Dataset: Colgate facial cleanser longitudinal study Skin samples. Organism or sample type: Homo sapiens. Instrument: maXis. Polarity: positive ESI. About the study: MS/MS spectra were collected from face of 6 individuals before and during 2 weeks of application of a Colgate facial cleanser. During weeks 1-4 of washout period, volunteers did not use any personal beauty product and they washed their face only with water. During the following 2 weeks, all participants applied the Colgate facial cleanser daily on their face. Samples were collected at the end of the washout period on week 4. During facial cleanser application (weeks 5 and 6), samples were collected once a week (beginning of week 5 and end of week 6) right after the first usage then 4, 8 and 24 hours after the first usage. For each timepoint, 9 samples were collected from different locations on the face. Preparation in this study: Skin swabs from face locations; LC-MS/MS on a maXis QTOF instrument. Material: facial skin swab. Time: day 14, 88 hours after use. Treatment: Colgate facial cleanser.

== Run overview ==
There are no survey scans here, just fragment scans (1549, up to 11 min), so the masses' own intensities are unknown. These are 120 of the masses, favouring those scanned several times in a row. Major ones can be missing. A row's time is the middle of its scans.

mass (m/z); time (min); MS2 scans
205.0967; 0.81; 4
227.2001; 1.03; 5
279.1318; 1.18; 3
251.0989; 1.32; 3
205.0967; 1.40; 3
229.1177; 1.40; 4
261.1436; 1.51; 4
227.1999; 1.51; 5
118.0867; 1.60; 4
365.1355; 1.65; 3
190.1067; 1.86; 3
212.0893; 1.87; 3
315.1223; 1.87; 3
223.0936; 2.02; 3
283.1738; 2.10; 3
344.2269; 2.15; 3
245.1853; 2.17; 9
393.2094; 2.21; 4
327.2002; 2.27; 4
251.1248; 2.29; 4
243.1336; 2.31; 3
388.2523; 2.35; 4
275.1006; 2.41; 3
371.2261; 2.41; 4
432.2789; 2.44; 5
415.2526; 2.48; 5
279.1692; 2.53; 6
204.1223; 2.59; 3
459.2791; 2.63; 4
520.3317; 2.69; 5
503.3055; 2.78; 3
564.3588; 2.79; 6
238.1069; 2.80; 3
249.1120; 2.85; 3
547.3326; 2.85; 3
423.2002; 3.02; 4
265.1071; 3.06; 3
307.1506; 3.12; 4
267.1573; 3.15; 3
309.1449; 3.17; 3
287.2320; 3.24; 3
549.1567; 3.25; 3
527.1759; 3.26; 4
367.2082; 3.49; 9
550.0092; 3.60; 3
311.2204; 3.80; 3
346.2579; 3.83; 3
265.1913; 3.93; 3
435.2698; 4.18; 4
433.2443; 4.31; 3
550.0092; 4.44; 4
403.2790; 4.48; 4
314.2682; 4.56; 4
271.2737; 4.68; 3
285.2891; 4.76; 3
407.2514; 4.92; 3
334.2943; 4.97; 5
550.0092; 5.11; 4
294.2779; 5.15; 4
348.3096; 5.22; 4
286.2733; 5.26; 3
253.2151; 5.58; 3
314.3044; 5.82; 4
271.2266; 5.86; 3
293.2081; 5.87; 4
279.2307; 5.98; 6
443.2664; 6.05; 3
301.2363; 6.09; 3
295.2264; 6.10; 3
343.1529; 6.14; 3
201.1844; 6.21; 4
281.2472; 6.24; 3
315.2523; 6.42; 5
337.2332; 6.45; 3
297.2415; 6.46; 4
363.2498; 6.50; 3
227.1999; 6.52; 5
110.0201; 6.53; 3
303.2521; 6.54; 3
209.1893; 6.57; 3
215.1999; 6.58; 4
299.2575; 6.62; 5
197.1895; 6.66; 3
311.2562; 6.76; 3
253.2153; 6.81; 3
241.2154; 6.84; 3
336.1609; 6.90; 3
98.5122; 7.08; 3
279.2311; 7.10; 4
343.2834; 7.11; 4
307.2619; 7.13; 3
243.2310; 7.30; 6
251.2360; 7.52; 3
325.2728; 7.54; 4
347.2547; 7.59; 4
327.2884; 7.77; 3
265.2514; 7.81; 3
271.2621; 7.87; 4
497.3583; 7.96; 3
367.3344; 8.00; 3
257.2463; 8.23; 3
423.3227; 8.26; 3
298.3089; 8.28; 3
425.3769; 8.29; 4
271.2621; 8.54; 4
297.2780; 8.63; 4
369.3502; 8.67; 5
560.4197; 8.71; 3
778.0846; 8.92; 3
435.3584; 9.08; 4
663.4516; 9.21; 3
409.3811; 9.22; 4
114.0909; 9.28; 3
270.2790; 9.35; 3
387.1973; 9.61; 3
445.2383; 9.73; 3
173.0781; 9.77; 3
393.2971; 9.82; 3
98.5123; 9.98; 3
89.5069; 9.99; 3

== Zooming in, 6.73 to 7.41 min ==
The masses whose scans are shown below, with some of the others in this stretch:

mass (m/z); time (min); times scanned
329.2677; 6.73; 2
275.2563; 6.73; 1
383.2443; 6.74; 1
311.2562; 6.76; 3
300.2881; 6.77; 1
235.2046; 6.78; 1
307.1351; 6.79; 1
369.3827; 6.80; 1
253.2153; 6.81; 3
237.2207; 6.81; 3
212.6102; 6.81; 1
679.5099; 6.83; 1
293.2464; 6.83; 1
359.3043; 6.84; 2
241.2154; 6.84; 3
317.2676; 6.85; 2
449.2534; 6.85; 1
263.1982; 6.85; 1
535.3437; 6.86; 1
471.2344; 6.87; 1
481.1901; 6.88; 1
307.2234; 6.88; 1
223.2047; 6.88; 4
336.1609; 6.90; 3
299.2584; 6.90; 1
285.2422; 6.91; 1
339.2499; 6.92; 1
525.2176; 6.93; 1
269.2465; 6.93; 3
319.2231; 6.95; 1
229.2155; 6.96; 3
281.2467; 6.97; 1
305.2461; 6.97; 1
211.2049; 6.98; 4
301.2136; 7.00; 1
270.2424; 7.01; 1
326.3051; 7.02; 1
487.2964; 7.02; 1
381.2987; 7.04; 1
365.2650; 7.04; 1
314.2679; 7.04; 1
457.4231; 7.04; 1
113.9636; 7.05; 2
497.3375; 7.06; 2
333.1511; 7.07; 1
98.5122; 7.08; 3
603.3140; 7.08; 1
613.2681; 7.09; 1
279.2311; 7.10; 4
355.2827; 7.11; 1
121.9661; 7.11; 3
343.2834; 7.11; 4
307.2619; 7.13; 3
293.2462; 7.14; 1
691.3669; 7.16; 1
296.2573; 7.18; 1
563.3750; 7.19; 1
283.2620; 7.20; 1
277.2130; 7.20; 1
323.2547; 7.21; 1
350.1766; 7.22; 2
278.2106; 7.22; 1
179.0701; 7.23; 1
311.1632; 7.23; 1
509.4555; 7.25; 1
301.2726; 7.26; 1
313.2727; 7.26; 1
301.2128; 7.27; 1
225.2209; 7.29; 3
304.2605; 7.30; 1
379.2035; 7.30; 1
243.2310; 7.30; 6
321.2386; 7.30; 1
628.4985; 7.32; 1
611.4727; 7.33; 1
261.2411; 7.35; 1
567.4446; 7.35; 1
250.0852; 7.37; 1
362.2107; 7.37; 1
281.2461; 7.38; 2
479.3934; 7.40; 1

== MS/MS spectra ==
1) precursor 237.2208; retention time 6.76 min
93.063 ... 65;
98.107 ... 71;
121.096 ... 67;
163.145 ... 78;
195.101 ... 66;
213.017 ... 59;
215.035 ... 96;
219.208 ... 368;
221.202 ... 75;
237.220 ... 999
Ion C16H29O+, likely [M+H]+ of C16H28O; structure open.

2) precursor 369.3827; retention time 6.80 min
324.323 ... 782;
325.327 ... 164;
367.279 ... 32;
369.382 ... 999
Likely Stearamidopropyl dimethylamine, CCCCCCCCCCCCCCCCCC(=O)NCCCN(C)C or a close isomer (C23H48N2O, [M+H]+). Likely class: Fatty Acyls.
Assigned peaks:
  369.382 = precursor
  324.323 = C21H42NO+ (C2H7N lost)

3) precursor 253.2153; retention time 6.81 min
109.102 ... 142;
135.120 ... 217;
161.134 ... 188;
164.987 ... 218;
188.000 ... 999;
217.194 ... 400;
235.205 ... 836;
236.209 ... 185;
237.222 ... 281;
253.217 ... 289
Best ion formula, uncertain: C16H29O2+. Much of the strong signal is not assigned to this ion.

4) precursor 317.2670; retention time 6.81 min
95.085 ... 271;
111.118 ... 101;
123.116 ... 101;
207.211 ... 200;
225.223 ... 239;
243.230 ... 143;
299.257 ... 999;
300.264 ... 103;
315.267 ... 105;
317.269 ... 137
Probably MG 15:0, C18H36O4, as [M+H]+.
Assigned peaks:
  317.269 = precursor
  299.257 = C18H35O3+ (H2O lost)
  243.230 = C15H31O2+ (C3H6O2 lost)
  207.211 = C15H27+
  123.116 = C9H15+
  95.085 = C7H11+

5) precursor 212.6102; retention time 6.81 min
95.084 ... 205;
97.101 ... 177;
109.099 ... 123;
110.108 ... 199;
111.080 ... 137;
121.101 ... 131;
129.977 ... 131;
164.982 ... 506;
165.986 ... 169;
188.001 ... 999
No annotation.

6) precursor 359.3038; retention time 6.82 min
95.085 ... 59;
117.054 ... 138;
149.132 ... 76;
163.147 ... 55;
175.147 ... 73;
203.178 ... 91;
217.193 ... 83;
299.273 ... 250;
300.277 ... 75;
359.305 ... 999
Ion C23H39N2O+, likely [M+H]+ of C23H38N2O; structure open.
Assigned peaks:
  359.305 = precursor
  299.273 = C22H35+ (CH4N2O lost)
  217.193 = C16H25+
  203.178 = C15H23+
  175.147 = C13H19+
  163.147 = C12H19+
  149.132 = C11H17+
  95.085 = C7H11+

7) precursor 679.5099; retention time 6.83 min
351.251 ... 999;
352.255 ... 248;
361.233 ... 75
A weak lead: MG 16:1, C19H36O4, [2M+Na]+. Another ion of the same compound would help confirm this.

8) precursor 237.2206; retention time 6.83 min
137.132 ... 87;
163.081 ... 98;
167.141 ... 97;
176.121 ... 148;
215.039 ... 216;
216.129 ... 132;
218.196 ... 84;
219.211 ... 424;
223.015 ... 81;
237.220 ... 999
Ion C16H29O+, likely [M+H]+ of C16H28O; structure open.

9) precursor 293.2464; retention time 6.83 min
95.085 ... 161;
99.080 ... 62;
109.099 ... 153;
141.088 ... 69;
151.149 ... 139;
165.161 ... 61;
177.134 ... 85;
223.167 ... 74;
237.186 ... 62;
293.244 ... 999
Elutes with scan 7, and the two masses fit one molecule, C19H36O4, as [2M+Na]+ there and [M+H-2H2O]+ here. The ion is then C19H33O2+.

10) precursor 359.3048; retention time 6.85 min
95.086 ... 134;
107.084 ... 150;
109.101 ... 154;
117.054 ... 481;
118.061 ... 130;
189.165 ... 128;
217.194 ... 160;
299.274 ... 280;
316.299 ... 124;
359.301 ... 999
Best ion formula, uncertain: C23H39N2O+. This scan alone may not settle the call.

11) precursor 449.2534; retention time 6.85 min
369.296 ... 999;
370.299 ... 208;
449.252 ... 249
Likely 2-[2-(2-tetradecoxyethoxy)ethoxy]ethyl hydrogen sulfate, CCCCCCCCCCCCCCOCCOCCOCCOS(=O)(=O)O or a close isomer (C20H42O7S, [M+Na]+).
Assigned peaks:
  449.252 = precursor
  369.296 = C20H42NaO4+ (SO3 lost)

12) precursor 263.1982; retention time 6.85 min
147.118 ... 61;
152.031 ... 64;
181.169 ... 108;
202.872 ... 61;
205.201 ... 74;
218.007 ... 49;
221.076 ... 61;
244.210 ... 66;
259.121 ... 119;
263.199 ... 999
Best ion formula, uncertain: C15H28NaO2+. This scan alone may not settle the call.

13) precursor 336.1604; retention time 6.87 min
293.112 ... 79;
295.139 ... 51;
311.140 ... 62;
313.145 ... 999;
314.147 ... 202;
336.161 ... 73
Likely metal adduct ion.

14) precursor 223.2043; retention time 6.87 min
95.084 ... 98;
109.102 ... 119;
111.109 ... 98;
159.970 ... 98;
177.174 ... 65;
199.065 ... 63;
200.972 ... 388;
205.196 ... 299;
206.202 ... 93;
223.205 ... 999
Ion C15H27O+, likely [M+H]+ of C15H26O; structure open.

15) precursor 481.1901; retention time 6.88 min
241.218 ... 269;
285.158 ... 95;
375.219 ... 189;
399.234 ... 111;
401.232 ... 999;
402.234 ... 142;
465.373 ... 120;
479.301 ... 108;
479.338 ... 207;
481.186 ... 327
Precursor loses SO3 to 401.232.

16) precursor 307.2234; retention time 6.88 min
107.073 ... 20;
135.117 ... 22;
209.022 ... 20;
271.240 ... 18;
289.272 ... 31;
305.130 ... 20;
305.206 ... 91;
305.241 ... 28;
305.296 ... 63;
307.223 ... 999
Unknown.

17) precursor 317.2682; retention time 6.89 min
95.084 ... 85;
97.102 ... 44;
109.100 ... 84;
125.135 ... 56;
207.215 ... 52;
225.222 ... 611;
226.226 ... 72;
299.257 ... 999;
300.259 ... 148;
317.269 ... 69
A weak lead: MG 15:0, C18H36O4, [M+H]+. This scan alone may not settle the call.
Assigned peaks:
  317.269 = precursor
  299.257 = C18H35O3+ (H2O lost)
  109.100 = C8H13+
  95.084 = C7H11+

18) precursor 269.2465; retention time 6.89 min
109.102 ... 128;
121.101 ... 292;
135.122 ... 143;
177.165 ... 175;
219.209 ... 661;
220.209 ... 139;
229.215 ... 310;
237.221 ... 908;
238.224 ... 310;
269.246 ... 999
Composition C17H33O2+; not identified further.
Assigned peaks:
  269.246 = precursor
  237.221 = C16H29O+ (CH4O lost)
  229.215 = C14H29O2+ (C3H4 lost)
  219.209 = C16H27+
  121.101 = C9H13+
  109.102 = C8H13+

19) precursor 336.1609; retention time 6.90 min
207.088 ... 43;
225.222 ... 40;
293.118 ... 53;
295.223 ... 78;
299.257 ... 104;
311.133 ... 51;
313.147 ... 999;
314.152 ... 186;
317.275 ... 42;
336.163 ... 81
Likely metal adduct ion.

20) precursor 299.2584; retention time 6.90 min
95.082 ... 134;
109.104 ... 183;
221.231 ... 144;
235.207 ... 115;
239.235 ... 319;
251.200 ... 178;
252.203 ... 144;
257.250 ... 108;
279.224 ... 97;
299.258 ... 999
Best ion formula, uncertain: C18H35O3+.

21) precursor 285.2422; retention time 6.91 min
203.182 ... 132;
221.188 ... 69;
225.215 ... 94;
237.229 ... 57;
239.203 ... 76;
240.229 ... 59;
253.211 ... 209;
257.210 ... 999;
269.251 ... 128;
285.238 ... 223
Ion C17H33O3+, likely [M+H]+ of C17H32O3; structure open.
Assigned peaks:
  285.238 = precursor
  257.210 = C15H29O3+ (C2H4 lost)
  221.188 = C15H25O+

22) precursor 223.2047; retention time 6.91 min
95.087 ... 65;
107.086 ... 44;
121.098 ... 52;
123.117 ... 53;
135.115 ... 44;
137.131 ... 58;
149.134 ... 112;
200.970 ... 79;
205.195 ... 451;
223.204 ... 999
Ion C15H27O+, likely [M+H]+ of C15H26O; structure open. This scan alone may not settle the call.
Assigned peaks:
  223.204 = precursor
  205.195 = C15H25+ (H2O lost)
  137.131 = C10H17+ (C5H10O lost)
  135.115 = C10H15+ (C5H12O lost)
  123.117 = C9H15+
  107.086 = C8H11+

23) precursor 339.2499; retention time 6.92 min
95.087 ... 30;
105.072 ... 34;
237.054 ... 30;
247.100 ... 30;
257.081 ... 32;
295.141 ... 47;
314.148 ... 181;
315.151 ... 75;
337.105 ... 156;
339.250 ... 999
Comes out with scan 4, and together they fit one molecule, C18H36O4, as [M+H]+ there and [M+Na]+ here. From this scan alone: Best ion formula, uncertain: C20H35O4+. This scan alone may not settle the call.

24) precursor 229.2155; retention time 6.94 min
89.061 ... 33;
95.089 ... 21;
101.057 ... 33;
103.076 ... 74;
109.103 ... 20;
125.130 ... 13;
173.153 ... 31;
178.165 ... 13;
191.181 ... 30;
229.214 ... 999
Ion C14H29O2+, likely [M+H]+ of C14H28O2; structure open.

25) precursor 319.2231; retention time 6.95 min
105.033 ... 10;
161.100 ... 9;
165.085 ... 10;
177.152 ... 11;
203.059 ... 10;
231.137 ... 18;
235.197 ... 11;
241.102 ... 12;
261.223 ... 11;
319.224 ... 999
Composition C18H32NaO3+; not identified further. Another ion of the same compound would help confirm this.

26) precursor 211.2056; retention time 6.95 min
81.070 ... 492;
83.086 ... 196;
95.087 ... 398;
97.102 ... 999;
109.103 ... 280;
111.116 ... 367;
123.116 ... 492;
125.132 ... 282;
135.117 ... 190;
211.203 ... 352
Ion C14H27O+, likely [M+H]+ of C14H26O; structure open.
Assigned peaks:
  211.203 = precursor
  125.132 = C9H17+ (C5H10O lost)
  123.116 = C9H15+ (C5H12O lost)
  111.116 = C8H15+
  97.102 = C7H13+
  83.086 = C6H11+
  81.070 = C6H9+

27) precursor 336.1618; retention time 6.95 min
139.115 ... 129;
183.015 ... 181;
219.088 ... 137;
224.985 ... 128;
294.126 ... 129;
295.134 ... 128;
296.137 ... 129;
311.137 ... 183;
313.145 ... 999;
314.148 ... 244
No confident match or formula.

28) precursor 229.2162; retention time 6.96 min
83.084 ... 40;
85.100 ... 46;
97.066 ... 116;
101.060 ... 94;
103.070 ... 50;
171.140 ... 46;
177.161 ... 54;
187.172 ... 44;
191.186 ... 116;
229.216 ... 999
Ion C14H29O2+, likely [M+H]+ of C14H28O2; structure open.

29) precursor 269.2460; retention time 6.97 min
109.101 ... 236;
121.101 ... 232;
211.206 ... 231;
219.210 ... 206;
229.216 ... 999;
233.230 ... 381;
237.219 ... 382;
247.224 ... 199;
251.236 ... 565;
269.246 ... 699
Best ion formula, uncertain: C17H33O2+.
Assigned peaks:
  269.246 = precursor
  251.236 = C17H31O+ (H2O lost)
  237.219 = C16H29O+ (CH4O lost)
  229.216 = C14H29O2+ (C3H4 lost)
  219.210 = C16H27+
  211.206 = C14H27O+ (C3H6O lost)
  121.101 = C9H13+
  109.101 = C8H13+

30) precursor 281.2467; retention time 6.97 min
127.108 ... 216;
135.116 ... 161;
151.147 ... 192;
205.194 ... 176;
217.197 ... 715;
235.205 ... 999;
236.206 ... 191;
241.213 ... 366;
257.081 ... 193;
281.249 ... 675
Precursor loses C2H6O to 235.205. Low-mass fragments fit 151.147 C11H19+.

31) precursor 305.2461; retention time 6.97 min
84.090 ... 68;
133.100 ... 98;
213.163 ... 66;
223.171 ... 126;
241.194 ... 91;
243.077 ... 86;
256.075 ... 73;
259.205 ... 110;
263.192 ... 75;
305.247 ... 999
Best ion formula, uncertain: C20H33O2+.

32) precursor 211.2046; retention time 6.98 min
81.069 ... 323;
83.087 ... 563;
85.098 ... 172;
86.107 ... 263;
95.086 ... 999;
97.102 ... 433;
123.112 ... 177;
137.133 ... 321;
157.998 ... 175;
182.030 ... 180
Ion C14H27O+, likely [M+H]+ of C14H26O; structure open. Much of the strong signal is not assigned to this ion.

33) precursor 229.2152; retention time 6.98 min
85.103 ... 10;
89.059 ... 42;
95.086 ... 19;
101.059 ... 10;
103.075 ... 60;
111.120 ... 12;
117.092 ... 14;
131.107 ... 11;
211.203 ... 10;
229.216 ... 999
Probably FA 14:0, C14H28O2, as [M+H]+.
Assigned peaks:
  229.216 = precursor
  211.203 = C14H27O+ (H2O lost)
  131.107 = C7H15O2+ (C7H14 lost)
  117.092 = C6H13O2+
  103.075 = C5H11O2+
  101.059 = C5H9O2+
  95.086 = C7H11+

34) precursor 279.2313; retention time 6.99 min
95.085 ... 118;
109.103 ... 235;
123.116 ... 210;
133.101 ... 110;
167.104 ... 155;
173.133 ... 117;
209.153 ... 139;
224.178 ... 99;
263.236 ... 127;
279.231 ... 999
Composition C18H31O2+; not identified further.

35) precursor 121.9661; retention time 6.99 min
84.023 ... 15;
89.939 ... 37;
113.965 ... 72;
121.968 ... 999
Likely iron adduct ion: FeC2H5NNa+. This scan alone may not settle the call.

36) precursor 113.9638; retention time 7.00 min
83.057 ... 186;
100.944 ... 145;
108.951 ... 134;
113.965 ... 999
Likely inorganic or metal-containing ion.

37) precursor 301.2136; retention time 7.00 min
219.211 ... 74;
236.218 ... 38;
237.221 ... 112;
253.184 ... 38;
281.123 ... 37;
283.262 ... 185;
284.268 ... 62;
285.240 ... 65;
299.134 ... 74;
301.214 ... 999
Composition C18H30NaO2+; not identified further. Another ion of the same compound would help confirm this.

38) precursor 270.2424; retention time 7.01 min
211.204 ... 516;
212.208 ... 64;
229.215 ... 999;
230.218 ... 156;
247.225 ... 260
Best ion formula, uncertain: C16H32NO2+.
Assigned peaks:
  229.215 = C14H29O2+ (C2H3N lost)
  211.204 = C14H27O+ (C2H5NO lost)

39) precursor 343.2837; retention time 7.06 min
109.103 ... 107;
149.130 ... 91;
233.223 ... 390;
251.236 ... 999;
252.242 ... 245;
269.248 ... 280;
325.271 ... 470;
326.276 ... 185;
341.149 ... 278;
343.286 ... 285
A weak lead: MG 17:1, C20H38O4, [M+H]+. This scan alone may not settle the call.
Assigned peaks:
  343.286 = precursor
  325.271 = C20H37O3+ (H2O lost)
  269.248 = C17H33O2+ (C3H6O2 lost)
  251.236 = C17H31O+ (C3H8O3 lost)

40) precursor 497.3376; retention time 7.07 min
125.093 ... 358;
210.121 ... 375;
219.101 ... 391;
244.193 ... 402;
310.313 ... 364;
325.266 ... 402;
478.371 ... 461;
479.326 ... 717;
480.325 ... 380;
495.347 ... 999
Precursor loses H2O to 479.326.

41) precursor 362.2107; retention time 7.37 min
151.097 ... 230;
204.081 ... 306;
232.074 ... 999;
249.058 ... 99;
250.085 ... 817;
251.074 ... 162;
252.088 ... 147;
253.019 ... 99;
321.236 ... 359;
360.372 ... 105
[M+H]+ of C24H27NO2; best candidate, uncertain: Octocrylene, CCCCC(CC)COC(=O)C(C#N)=C(c1ccccc1)c1ccccc1.
Candidates for C24H27NO2 [M+H]+, with the chance of each:
  Octocrylene, CCCCC(CC)COC(=O)C(C#N)=C(c1ccccc1)c1ccccc1 (0.61)
  something else (0.39)
Assigned peaks:
  250.085 = C16H12NO2+
  232.074 = C16H10NO+
  204.081 = C15H10N+

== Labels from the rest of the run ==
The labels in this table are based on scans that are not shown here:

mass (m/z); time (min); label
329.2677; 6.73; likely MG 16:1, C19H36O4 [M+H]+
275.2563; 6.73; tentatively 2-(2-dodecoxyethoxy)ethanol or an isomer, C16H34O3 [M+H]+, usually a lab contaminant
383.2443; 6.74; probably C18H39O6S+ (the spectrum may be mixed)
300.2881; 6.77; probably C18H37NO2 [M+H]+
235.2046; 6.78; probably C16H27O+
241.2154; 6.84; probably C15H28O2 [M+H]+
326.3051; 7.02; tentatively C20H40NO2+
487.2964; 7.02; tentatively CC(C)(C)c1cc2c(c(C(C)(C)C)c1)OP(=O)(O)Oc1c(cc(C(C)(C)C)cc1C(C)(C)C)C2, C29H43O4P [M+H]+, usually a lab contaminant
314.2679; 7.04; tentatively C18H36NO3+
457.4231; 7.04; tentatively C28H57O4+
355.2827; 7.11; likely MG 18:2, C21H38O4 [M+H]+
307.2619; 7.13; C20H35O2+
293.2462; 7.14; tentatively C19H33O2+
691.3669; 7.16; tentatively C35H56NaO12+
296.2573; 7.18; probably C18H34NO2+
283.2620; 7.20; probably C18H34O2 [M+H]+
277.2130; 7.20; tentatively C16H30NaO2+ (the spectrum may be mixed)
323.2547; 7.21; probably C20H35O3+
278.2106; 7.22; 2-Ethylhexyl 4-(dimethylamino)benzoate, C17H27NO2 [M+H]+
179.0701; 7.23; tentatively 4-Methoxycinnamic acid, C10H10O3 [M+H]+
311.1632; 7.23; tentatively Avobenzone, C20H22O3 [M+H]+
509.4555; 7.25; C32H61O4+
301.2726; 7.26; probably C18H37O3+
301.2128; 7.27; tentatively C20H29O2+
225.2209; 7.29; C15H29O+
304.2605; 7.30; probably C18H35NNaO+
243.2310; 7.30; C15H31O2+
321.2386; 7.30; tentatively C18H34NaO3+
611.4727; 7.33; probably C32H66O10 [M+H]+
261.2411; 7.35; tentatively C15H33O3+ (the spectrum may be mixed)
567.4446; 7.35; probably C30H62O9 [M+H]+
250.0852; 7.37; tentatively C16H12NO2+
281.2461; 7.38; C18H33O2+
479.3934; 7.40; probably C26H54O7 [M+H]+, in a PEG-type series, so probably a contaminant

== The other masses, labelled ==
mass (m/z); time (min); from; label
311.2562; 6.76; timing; probably [M+H-H2O]+ of the molecule that gives 679.5099 (tentatively MG 16:1)
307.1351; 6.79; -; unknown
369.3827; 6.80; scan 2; likely Stearamidopropyl dimethylamine or an isomer, C23H48N2O [M+H]+, usually a lab contaminant
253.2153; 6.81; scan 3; tentatively C16H29O2+ (the spectrum may be mixed)
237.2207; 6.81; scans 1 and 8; probably C16H28O [M+H]+
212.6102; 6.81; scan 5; unknown
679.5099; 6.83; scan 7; tentatively MG 16:1, C19H36O4 [2M+Na]+
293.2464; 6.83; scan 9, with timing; probably [M+H-2H2O]+ of the molecule that gives 679.5099 (tentatively MG 16:1)
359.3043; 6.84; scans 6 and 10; probably C23H38N2O [M+H]+
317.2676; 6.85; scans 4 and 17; likely MG 15:0, C18H36O4 [M+H]+
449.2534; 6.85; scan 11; likely 2-[2-(2-tetradecoxyethoxy)ethoxy]ethyl hydrogen sulfate or an isomer, C20H42O7S [M+Na]+, usually a lab contaminant
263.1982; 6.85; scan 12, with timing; probably [M+Na]+ of the molecule that gives 241.2154 (C15H28O2)
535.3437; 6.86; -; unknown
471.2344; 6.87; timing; probably [M+2Na-H]+ of the molecule that gives 449.2534 (C20H42O7S), usually a lab contaminant
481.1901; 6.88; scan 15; unknown
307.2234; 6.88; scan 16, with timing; probably [M+Na]+ of the molecule that gives 285.2422 (C17H32O3)
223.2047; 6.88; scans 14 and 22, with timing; probably [M+H-H2O]+ of the molecule that gives 241.2154 (C15H28O2)
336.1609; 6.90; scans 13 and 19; probably a metal adduct ion
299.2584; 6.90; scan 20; tentatively C18H35O3+
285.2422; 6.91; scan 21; probably C17H32O3 [M+H]+
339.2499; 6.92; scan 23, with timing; tentatively C20H35O4+, though it may just be [M+Na]+ of the molecule that gives 317.2676 (likely MG 15:0)
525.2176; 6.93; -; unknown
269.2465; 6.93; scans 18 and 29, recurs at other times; C17H33O2+ (perhaps background, or a peak's tail)
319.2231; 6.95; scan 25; probably C18H32NaO3+
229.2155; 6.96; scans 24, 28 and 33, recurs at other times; likely FA 14:0, C14H28O2 [M+H]+ (perhaps background, or a peak's tail)
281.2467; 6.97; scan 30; unknown
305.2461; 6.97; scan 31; tentatively C20H33O2+
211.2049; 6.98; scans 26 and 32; probably C14H26O [M+H]+
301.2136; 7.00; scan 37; probably C18H30NaO2+
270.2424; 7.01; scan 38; tentatively C16H32NO2+
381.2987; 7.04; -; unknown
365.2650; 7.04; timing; probably [M+Na]+ of the molecule that gives 343.2834 (tentatively MG 17:1)
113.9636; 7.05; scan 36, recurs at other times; probably an inorganic or metal-containing ion (perhaps background, or a peak's tail)
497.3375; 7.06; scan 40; unknown
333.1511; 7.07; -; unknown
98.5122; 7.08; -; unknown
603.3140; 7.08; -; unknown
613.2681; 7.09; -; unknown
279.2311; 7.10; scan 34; probably C18H31O2+
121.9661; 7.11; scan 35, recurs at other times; probably an iron adduct ion (perhaps background, or a peak's tail)
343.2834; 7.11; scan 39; tentatively MG 17:1, C20H38O4 [M+H]+
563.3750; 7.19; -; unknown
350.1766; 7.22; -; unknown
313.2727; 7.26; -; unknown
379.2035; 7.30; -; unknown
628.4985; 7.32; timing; probably [M+NH4]+ of the molecule that gives 611.4727 (C32H66O10)
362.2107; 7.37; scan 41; tentatively Octocrylene, C24H27NO2 [M+H]+, usually a lab contaminant

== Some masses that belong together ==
- At 6.83 min, 3 masses probably come from one molecule, tentatively MG 16:1 (C19H36O4): 679.5099 [2M+Na]+, 311.2562 [M+H-H2O]+ and 293.2464 [M+H-2H2O]+.
- At 6.84 min, 3 masses probably come from one molecule, C15H28O2: 241.2154 [M+H]+, 263.1982 [M+Na]+ and 223.2047 [M+H-H2O]+.
- At 6.85 min, 2 masses probably come from one molecule, likely 2-[2-(2-tetradecoxyethoxy)ethoxy]ethyl hydrogen sulfate or an isomer (C20H42O7S), usually a lab contaminant: 449.2534 [M+Na]+ and 471.2344 [M+2Na-H]+.
- At 6.91 min, 2 masses probably come from one molecule, C17H32O3: 285.2422 [M+H]+ and 307.2234 [M+Na]+.
- At 7.11 min, 2 masses probably come from one molecule, tentatively MG 17:1 (C20H38O4): 343.2834 [M+H]+ and 365.2650 [M+Na]+.
- At 7.33 min, 2 masses probably come from one molecule, C32H66O10: 611.4727 [M+H]+ and 628.4985 [M+NH4]+.